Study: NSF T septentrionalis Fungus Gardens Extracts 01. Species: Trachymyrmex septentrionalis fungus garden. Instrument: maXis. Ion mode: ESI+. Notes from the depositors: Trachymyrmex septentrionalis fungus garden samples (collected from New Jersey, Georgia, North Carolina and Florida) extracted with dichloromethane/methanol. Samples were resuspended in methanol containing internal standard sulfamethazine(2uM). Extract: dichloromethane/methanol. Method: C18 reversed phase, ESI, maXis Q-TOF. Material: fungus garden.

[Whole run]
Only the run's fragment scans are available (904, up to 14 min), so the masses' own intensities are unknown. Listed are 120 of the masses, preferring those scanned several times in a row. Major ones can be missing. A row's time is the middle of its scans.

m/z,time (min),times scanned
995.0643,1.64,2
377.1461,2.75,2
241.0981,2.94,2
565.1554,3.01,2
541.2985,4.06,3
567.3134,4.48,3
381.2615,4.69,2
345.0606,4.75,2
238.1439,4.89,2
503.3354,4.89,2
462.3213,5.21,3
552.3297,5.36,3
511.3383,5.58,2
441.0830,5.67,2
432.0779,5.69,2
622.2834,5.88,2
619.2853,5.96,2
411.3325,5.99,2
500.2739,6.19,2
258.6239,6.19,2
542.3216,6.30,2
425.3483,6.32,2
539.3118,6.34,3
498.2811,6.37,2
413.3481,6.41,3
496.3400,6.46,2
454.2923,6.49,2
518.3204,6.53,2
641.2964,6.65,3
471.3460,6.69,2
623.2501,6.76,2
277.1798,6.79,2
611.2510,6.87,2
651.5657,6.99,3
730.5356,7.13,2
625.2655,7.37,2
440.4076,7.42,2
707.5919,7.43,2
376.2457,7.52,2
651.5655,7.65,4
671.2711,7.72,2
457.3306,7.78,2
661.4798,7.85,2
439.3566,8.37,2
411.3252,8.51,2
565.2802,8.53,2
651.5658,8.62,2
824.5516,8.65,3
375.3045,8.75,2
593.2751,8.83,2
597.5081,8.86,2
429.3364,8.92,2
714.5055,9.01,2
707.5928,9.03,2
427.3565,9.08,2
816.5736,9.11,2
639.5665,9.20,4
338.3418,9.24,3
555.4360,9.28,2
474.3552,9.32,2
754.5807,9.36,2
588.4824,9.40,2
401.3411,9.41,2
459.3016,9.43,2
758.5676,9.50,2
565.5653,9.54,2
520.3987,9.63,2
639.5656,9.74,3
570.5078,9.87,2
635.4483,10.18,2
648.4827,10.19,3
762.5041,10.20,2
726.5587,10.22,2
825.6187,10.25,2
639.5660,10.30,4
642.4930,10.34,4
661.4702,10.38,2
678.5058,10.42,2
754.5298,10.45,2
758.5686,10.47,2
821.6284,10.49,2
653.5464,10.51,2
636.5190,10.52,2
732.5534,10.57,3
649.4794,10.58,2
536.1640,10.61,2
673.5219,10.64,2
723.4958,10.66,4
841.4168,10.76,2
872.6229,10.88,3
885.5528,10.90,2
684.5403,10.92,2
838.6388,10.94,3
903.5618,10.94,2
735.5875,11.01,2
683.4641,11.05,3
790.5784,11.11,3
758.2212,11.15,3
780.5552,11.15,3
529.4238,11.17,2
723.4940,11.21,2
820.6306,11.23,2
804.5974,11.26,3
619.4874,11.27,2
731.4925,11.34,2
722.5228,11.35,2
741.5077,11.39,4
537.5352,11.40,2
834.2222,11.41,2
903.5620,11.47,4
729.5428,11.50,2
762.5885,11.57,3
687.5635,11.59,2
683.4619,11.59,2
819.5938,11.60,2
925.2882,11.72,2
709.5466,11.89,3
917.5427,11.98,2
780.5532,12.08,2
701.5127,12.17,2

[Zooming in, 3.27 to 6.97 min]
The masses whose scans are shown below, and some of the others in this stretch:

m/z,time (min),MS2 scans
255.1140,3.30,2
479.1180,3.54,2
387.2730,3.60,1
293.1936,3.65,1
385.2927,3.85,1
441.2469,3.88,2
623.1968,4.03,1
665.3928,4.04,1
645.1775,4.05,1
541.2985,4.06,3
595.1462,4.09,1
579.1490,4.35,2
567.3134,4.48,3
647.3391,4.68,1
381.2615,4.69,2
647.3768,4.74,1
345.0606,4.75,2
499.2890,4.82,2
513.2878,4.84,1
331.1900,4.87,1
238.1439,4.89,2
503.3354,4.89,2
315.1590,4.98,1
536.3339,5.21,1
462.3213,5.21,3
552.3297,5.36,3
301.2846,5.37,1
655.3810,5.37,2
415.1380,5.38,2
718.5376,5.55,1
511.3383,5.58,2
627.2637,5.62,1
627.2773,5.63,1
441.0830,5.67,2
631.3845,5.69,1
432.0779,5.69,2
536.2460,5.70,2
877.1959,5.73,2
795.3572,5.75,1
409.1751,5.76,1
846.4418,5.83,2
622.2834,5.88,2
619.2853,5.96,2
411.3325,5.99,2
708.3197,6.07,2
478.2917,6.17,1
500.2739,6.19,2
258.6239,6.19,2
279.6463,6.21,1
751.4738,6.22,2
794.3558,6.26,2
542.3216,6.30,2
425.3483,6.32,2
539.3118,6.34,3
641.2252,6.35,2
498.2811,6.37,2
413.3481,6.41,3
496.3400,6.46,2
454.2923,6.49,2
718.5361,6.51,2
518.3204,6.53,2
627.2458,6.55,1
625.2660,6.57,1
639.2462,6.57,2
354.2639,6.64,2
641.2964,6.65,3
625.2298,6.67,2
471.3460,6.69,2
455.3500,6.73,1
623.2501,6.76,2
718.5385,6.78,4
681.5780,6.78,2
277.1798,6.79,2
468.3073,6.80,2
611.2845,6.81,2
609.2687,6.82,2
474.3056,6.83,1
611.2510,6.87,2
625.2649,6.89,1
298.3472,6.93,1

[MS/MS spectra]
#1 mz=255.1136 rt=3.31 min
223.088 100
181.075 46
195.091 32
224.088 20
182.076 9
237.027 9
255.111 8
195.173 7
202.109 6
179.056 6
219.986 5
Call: Neutral losses: CH4O to 223.088, C2H4O2 to 195.091.

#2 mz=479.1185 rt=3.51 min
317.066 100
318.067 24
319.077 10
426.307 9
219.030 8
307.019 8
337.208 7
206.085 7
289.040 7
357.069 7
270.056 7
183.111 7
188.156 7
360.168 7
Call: Ion formula C22H23O12+; adduct and structure open.
Peak formulas, by exact mass:
219.030 = C11H7O5+
289.040 = C7H13O12+ loss of C15H10
317.066 = C16H13O7+ loss of C6H10O5

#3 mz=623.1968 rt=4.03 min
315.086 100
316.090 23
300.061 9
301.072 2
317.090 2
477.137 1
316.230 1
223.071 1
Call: Tentatively COc1ccc(-c2cc(=O)c3c(O)c(OC)c(OC4OC(CO)C(O)C(O)C4OC4OC(C)C(O)C(O)C4O)cc3o2)cc1 or a related isomer (C29H34O15, [M+H]+).
Peak formulas, by exact mass:
315.086 = C17H15O6+

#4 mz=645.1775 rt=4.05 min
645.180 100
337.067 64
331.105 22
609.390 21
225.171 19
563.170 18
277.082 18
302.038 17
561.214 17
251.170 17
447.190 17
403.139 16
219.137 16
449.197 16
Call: Comes out with scan 3, and the two masses fit one molecule, C29H34O15, as [M+H]+ there and [M+Na]+ here. That would make the ion C29H34NaO15+.

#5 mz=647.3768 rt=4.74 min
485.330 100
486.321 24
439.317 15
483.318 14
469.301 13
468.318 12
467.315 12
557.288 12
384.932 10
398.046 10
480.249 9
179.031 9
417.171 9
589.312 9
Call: Tentative composition C34H56NaO10+.
Peak formulas, by exact mass:
179.031 = C7H8NaO4+
417.171 = C17H30NaO10+
439.317 = C27H44NaO3+
467.315 = C28H44NaO4+ loss of C6H12O6
469.301 = C22H45O10+ loss of C12H11Na
483.318 = C23H47O10+ loss of C11H9Na
485.330 = C23H49O10+ loss of C11H7Na

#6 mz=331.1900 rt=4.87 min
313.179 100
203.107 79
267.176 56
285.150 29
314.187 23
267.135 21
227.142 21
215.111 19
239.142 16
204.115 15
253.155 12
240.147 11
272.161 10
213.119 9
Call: Ion formula C20H27O4+; adduct and structure open.
Peak formulas, by exact mass:
203.107 = C13H15O2+ loss of C7H12O2
227.142 = C16H19O+ loss of C4H8O3
239.142 = C17H19O+ loss of C3H8O3
313.179 = C20H25O3+ loss of H2O
314.187 = C20H26O3+•

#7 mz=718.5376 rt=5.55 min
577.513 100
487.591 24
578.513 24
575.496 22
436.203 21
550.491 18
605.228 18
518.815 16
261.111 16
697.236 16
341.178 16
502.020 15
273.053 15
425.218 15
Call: Tentative composition C39H77NO8P+. Much of the strong signal is not assigned to this ion.

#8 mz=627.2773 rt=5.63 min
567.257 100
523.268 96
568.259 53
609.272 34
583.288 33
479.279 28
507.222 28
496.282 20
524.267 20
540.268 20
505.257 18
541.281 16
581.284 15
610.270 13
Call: Likely formula C32H44O11 ([M+Na]+, ion C32H44NaO11+).
Peak formulas, by exact mass:
479.279 = C30H39O5+ loss of C2H5NaO6
496.282 = C30H40O6+•
507.222 = C26H35O10+ loss of C6H9NaO
540.268 = C29H41NaO8+•
541.281 = C31H41O8+ loss of CH3NaO3
567.257 = C30H40NaO9+ loss of C2H4O2
583.288 = C31H44NaO9+ loss of CO2

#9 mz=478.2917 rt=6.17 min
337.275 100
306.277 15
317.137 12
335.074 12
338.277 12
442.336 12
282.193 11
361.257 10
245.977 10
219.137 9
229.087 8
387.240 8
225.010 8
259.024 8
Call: Lipid: LPE 18:2 (C23H44NO7P, [M+H]+). The chain is known only by its carbons and double bonds.
Peak formulas, by exact mass:
219.137 = C14H19O2+
229.087 = C14H13O3+
317.137 = C14H24NO5P+•
337.275 = C21H37O3+ loss of C2H8NO4P

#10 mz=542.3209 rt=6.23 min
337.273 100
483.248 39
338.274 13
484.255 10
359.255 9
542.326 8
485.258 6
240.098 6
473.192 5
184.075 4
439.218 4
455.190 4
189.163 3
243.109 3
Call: Ion formula C26H50NNaO7P+; adduct and structure open. Class: Glycerophospholipids.
Peak formulas, by exact mass:
184.075 = C12H10NO+
337.273 = C21H37O3+
359.255 = C21H36NaO3+ loss of C5H14NO4P
483.248 = C23H41NaO7P+ loss of C3H9N
542.326 = C26H50NNaO7P+ (precursor)

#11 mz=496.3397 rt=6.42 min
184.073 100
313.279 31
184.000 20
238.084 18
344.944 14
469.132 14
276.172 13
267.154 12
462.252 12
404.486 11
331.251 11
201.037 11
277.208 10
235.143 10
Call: Ion formula C24H51NO7P+; adduct and structure open. Class: Glycerophospholipids.
Peak formulas, by exact mass:
184.000 = C3H7NO6P+
184.073 = C5H15NO4P+
238.084 = C8H17NO5P+
276.172 = C13H27NO3P+
331.251 = C21H33NO2+•

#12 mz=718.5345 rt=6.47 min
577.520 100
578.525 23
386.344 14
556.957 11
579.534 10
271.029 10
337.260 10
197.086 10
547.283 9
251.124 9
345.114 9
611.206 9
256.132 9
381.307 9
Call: Level 3: PE 34:1 | C39H76NO8P | [M+H]+.
Peak formulas, by exact mass:
256.132 = C9H23NO5P+
577.520 = C37H69O4+ loss of C2H8NO4P
579.534 = C37H71O4+ loss of C2H6NO4P

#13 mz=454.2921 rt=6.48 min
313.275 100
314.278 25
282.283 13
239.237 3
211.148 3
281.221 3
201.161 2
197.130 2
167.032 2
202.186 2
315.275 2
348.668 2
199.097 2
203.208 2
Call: [M+H]+ of LPE 16:0, C21H44NO7P (rule-based lipid annotation).
Peak formulas, by exact mass:
313.275 = C19H37O3+ loss of C2H8NO4P

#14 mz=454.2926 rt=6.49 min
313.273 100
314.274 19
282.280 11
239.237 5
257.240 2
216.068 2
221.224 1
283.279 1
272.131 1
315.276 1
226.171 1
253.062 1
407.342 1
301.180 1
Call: lysophosphatidylethanolamine; LPE 16:0; C21H44NO7P; [M+H]+. Branching and the place of the chain on the backbone are not determined.
Peak formulas, by exact mass:
239.237 = C16H31O+
282.280 = C18H36NO+ loss of C3H9O6P
313.273 = C19H37O3+ loss of C2H8NO4P

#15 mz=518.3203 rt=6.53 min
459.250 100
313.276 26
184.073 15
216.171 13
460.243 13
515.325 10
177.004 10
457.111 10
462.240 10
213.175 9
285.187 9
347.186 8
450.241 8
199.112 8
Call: Tentatively the lipid LPC 16:0 (C24H50NO7P, [M+Na]+).
Peak formulas, by exact mass:
199.112 = C14H15O+
313.276 = C22H35N+•
459.250 = C21H41NaO7P+ loss of C3H9N
460.243 = C20H40NNaO7P+ loss of C4H10

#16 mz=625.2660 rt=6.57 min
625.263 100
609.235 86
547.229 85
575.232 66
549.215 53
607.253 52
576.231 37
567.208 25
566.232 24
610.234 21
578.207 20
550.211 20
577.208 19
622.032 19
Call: Ion formula C35H37N4O7+; adduct and structure open.
Peak formulas, by exact mass:
547.229 = C30H33N3O7+•
549.215 = C32H29N4O5+ loss of C3H8O2
550.211 = C33H30N2O6+•
577.208 = C33H29N4O6+
578.207 = C34H30N2O7+•
607.253 = C35H35N4O6+ loss of H2O
609.235 = C34H33N4O7+ loss of CH4
625.263 = C35H37N4O7+ (precursor)

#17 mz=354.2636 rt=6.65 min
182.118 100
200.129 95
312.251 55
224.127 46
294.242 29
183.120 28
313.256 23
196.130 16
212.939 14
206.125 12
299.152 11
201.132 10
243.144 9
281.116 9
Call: Tentative composition C20H36NO4+. This scan alone may not settle the call.

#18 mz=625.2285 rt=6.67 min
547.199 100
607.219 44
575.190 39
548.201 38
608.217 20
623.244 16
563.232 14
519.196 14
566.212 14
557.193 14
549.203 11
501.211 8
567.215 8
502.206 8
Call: Formula C29H35F3N4O6S ([M+H]+), rings plus double bonds: 13. No structure assigned.
Peak formulas, by exact mass:
566.212 = C27H34F2N3O6S+ loss of C2H2FN
567.215 = C28H34F3N2O5S+ loss of CH2N2O
607.219 = C29H34F3N4O5S+ loss of H2O

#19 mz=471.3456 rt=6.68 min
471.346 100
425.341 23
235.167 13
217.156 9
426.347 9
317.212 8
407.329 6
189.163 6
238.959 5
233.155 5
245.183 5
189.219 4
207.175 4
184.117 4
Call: Ion formula C30H47O4+; adduct and structure open.

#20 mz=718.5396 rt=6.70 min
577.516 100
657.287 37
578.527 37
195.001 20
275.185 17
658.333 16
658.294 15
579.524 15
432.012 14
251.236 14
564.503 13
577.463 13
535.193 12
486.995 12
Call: Fragments are those of a phosphatidylethanolamine. Mass fits PE 34:1, C39H76NO8P, as [M+H]+. Only the total of carbons and double bonds is known.
Peak formulas, by exact mass:
251.236 = C17H31O+
275.185 = C14H27O5+
578.527 = C33H73NO4P+ loss of C6H4O4

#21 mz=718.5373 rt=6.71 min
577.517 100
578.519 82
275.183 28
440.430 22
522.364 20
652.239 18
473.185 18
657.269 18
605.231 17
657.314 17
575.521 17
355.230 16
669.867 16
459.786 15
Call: Fragments are those of a phosphatidylethanolamine. Mass fits PE 34:1, C39H76NO8P, as [M+H]+. Only the total of carbons and double bonds is known.
Peak formulas, by exact mass:
577.517 = C37H69O4+ loss of C2H8NO4P

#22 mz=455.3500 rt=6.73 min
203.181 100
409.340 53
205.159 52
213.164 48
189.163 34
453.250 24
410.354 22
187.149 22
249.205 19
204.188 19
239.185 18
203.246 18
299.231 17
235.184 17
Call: Tentative composition C30H47O3+. Much of the strong signal is not assigned to this ion.

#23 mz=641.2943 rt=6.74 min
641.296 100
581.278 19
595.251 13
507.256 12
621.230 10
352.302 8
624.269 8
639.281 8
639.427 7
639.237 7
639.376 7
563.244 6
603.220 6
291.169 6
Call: Tentative composition C36H41N4O7+. This scan alone may not settle the call.

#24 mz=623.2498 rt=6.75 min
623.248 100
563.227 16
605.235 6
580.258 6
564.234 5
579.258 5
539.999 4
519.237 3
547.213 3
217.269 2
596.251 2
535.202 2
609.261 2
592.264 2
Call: Ion formula C35H35N4O7+; adduct and structure open. This scan alone may not settle the call.

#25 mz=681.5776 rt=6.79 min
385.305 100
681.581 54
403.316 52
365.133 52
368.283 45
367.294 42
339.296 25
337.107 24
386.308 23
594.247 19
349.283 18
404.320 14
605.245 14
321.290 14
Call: Likely formula C40H76N2O6 ([M+H]+, ion C40H77N2O6+). This scan alone may not settle the call.
Peak formulas, by exact mass:
321.290 = C20H37N2O+
349.283 = C21H37N2O2+
367.294 = C21H39N2O3+
368.283 = C24H36N2O+•
385.305 = C21H41N2O4+
403.316 = C21H43N2O5+
681.581 = C40H77N2O6+ (precursor)

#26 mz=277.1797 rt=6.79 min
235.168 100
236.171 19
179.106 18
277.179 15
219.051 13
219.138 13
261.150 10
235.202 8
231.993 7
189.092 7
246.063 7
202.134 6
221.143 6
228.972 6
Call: Tentative composition C17H25O3+. This scan alone may not settle the call.
Structure candidates for C17H24O3 [M+H]+, most likely first:
4-(2,6-dimethoxy-4-pentylphenyl)but-3-en-2-one, CCCCCc1cc(OC)c(C=CC(C)=O)c(OC)c1 13%
C=C(C)COc1cc(C)c(OC(C)=O)c(C(C)(C)C)c1 3%
other 84%
Peak formulas, by exact mass:
179.106 = C11H15O2+ loss of C6H10O
189.092 = C12H13O2+ loss of C5H12O
219.138 = C14H19O2+ loss of C3H6O
235.168 = C15H23O2+ loss of C2H2O
277.179 = C17H25O3+ (precursor)

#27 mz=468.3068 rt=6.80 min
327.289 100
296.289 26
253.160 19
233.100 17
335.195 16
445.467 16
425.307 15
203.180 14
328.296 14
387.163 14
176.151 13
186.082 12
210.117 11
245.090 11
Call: Fragments are those of a lysophosphatidylethanolamine. Mass fits LPE 17:0, C22H46NO7P, as [M+H]+. The spectrum gives chain length, not branching or attachment site.
Peak formulas, by exact mass:
327.289 = C20H39O3+ loss of C2H8NO4P

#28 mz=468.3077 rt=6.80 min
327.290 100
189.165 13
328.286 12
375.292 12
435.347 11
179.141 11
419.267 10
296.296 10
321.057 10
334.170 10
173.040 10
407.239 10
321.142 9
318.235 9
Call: Lipid: LPE 17:0 (C22H46NO7P, [M+H]+). Branching and the place of the chain on the backbone are not determined.
Peak formulas, by exact mass:
327.290 = C20H39O3+ loss of C2H8NO4P
328.286 = C19H38NO3+ loss of C3H9O4P

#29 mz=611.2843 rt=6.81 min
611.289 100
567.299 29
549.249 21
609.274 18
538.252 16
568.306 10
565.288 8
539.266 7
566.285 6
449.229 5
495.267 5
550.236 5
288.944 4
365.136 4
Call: Tentative composition C35H39N4O6+. This scan alone may not settle the call.

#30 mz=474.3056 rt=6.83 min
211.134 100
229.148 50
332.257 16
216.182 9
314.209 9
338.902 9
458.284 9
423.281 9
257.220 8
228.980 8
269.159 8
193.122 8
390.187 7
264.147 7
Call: Ion formula C24H44NO8+; adduct and structure open.
Peak formulas, by exact mass:
193.122 = C12H17O2+
211.134 = C15H17N+•
269.159 = C11H25O7+
332.257 = C21H34NO2+

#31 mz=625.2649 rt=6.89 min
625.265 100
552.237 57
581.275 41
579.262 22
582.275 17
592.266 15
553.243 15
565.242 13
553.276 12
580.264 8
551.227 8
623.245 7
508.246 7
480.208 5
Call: Likely formula C35H36N4O7 ([M+H]+, ion C35H37N4O7+). Class: Tetrapyrroles and derivatives.
Structure candidates for C35H36N4O7 [M+H]+, most likely first:
CC1=C(CCC(=O)O)C2=CC3=NC(=Cc4[nH]c(c(=C(C)O)c4C)=CC4=NC(=CC1=N2)C(CCC(=O)O)=C4C)C(C)=C3CCC(=O)O 13%
other 87%
Peak formulas, by exact mass:
480.208 = C33H26N3O+
551.227 = C32H31N4O5+ loss of C3H6O2
552.237 = C34H34NO6+ loss of CH3N3O
565.242 = C33H33N4O5+ loss of C2H4O2
579.262 = C34H35N4O5+ loss of CH2O2
581.275 = C34H37N4O5+ loss of CO2
625.265 = C35H37N4O7+ (precursor)

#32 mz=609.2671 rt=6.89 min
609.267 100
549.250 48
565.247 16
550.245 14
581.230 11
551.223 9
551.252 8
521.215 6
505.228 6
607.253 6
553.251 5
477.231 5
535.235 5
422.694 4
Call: Tentative composition C32H42NaO10+.

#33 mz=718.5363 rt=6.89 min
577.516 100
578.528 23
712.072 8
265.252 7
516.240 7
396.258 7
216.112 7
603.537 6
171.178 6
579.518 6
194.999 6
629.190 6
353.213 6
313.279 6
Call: [M+H]+ of PE 34:1, C39H76NO8P (rule-based lipid annotation).
Peak formulas, by exact mass:
265.252 = C18H33O+
577.516 = C37H69O4+ loss of C2H8NO4P
578.528 = C33H73NO4P+ loss of C6H4O4

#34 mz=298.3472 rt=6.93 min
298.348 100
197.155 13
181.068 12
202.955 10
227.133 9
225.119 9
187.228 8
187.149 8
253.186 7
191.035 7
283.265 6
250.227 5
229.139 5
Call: Tentative composition C20H44N+.

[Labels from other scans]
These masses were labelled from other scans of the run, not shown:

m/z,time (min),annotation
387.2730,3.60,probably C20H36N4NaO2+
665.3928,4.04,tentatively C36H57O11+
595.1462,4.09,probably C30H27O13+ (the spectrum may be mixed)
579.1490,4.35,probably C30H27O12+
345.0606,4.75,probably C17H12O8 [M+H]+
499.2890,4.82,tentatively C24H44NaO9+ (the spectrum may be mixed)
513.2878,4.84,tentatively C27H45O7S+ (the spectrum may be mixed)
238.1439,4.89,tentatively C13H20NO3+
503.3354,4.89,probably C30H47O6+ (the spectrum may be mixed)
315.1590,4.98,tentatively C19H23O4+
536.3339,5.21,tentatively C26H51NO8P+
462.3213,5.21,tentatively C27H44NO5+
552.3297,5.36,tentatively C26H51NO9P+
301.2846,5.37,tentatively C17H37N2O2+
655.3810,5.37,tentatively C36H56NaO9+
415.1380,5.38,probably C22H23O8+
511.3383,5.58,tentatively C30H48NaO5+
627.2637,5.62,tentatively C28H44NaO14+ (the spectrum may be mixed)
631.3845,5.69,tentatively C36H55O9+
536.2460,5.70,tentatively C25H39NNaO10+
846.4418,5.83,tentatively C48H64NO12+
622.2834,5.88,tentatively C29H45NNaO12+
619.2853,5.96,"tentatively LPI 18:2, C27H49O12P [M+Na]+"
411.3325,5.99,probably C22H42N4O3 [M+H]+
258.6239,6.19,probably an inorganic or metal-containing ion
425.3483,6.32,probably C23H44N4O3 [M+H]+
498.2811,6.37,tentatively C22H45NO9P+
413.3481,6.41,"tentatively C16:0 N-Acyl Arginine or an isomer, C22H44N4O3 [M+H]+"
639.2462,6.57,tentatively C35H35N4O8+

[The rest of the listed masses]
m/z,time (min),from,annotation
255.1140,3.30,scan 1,unassigned
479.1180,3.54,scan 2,C22H23O12+
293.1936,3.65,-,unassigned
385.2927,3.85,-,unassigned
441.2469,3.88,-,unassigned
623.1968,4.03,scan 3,"tentatively COc1ccc(-c2cc(=O)c3c(O)c(OC)c(OC4OC(CO)C(O)C(O)C4OC4OC(C)C(O)C(O)C4O)cc3o2)cc1 or an isomer, C29H34O15 [M+H]+"
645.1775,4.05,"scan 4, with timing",probably [M+Na]+ of the molecule that gives 623.1968 (C29H34O15)
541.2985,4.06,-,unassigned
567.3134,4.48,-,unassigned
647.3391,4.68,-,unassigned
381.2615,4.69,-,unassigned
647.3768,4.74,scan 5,tentatively C34H56NaO10+
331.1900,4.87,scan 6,C20H27O4+
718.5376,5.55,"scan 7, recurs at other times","tentatively C39H77NO8P+ (the spectrum may be mixed) (perhaps background, or a peak's tail)"
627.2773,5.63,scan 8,probably C32H44O11 [M+Na]+
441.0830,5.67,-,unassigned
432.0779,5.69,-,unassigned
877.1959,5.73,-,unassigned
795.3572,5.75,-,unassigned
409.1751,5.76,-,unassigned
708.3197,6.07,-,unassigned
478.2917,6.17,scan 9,"LPE 18:2, C23H44NO7P [M+H]+"
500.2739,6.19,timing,probably [M+Na]+ of the molecule that gives 478.2917 (LPE 18:2)
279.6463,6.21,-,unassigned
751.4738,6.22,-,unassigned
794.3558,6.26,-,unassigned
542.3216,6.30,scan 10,C26H50NNaO7P+
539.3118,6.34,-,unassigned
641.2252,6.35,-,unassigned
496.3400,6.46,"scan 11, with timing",probably [M+H]+ of the molecule that gives 518.3204 (tentatively LPC 16:0)
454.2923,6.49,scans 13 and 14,"LPE 16:0, C21H44NO7P [M+H]+"
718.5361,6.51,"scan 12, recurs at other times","PE 34:1, C39H76NO8P [M+H]+ (perhaps background, or a peak's tail)"
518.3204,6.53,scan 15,"tentatively LPC 16:0, C24H50NO7P [M+Na]+"
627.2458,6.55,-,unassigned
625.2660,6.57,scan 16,C35H37N4O7+
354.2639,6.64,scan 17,tentatively C20H36NO4+
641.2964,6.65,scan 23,tentatively C36H41N4O7+
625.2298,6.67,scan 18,probably C29H35F3N4O6S [M+H]+
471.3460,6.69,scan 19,probably C30H47O4+
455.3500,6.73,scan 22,tentatively C30H47O3+ (the spectrum may be mixed)
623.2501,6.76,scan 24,probably C35H35N4O7+
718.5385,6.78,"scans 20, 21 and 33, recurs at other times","PE 34:1, C39H76NO8P [M+H]+ (perhaps background, or a peak's tail)"
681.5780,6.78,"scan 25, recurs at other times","probably C40H76N2O6 [M+H]+ (perhaps background, or a peak's tail)"
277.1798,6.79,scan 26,tentatively C17H25O3+
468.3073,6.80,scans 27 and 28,"LPE 17:0, C22H46NO7P [M+H]+"
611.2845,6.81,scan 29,tentatively C35H39N4O6+
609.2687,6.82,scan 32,tentatively C32H42NaO10+
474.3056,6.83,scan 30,C24H44NO8+
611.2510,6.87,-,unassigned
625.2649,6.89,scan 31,probably C35H36N4O7 [M+H]+
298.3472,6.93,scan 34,tentatively C20H44N+

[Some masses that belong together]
- At 4.03 min, 2 masses probably come from one molecule, tentatively COc1ccc(-c2cc(=O)c3c(O)c(OC)c(OC4OC(CO)C(O)C(O)C4OC4OC(C)C(O)C(O)C4O)cc3o2)cc1 or an isomer (C29H34O15): 623.1968 [M+H]+ and 645.1775 [M+Na]+.
- At 6.17 min, 2 masses probably come from one molecule, LPE 18:2 (C23H44NO7P): 478.2917 [M+H]+ and 500.2739 [M+Na]+.
- At 6.53 min, 2 masses probably come from one molecule, tentatively LPC 16:0 (C24H50NO7P): 518.3204 [M+Na]+ and 496.3400 [M+H]+.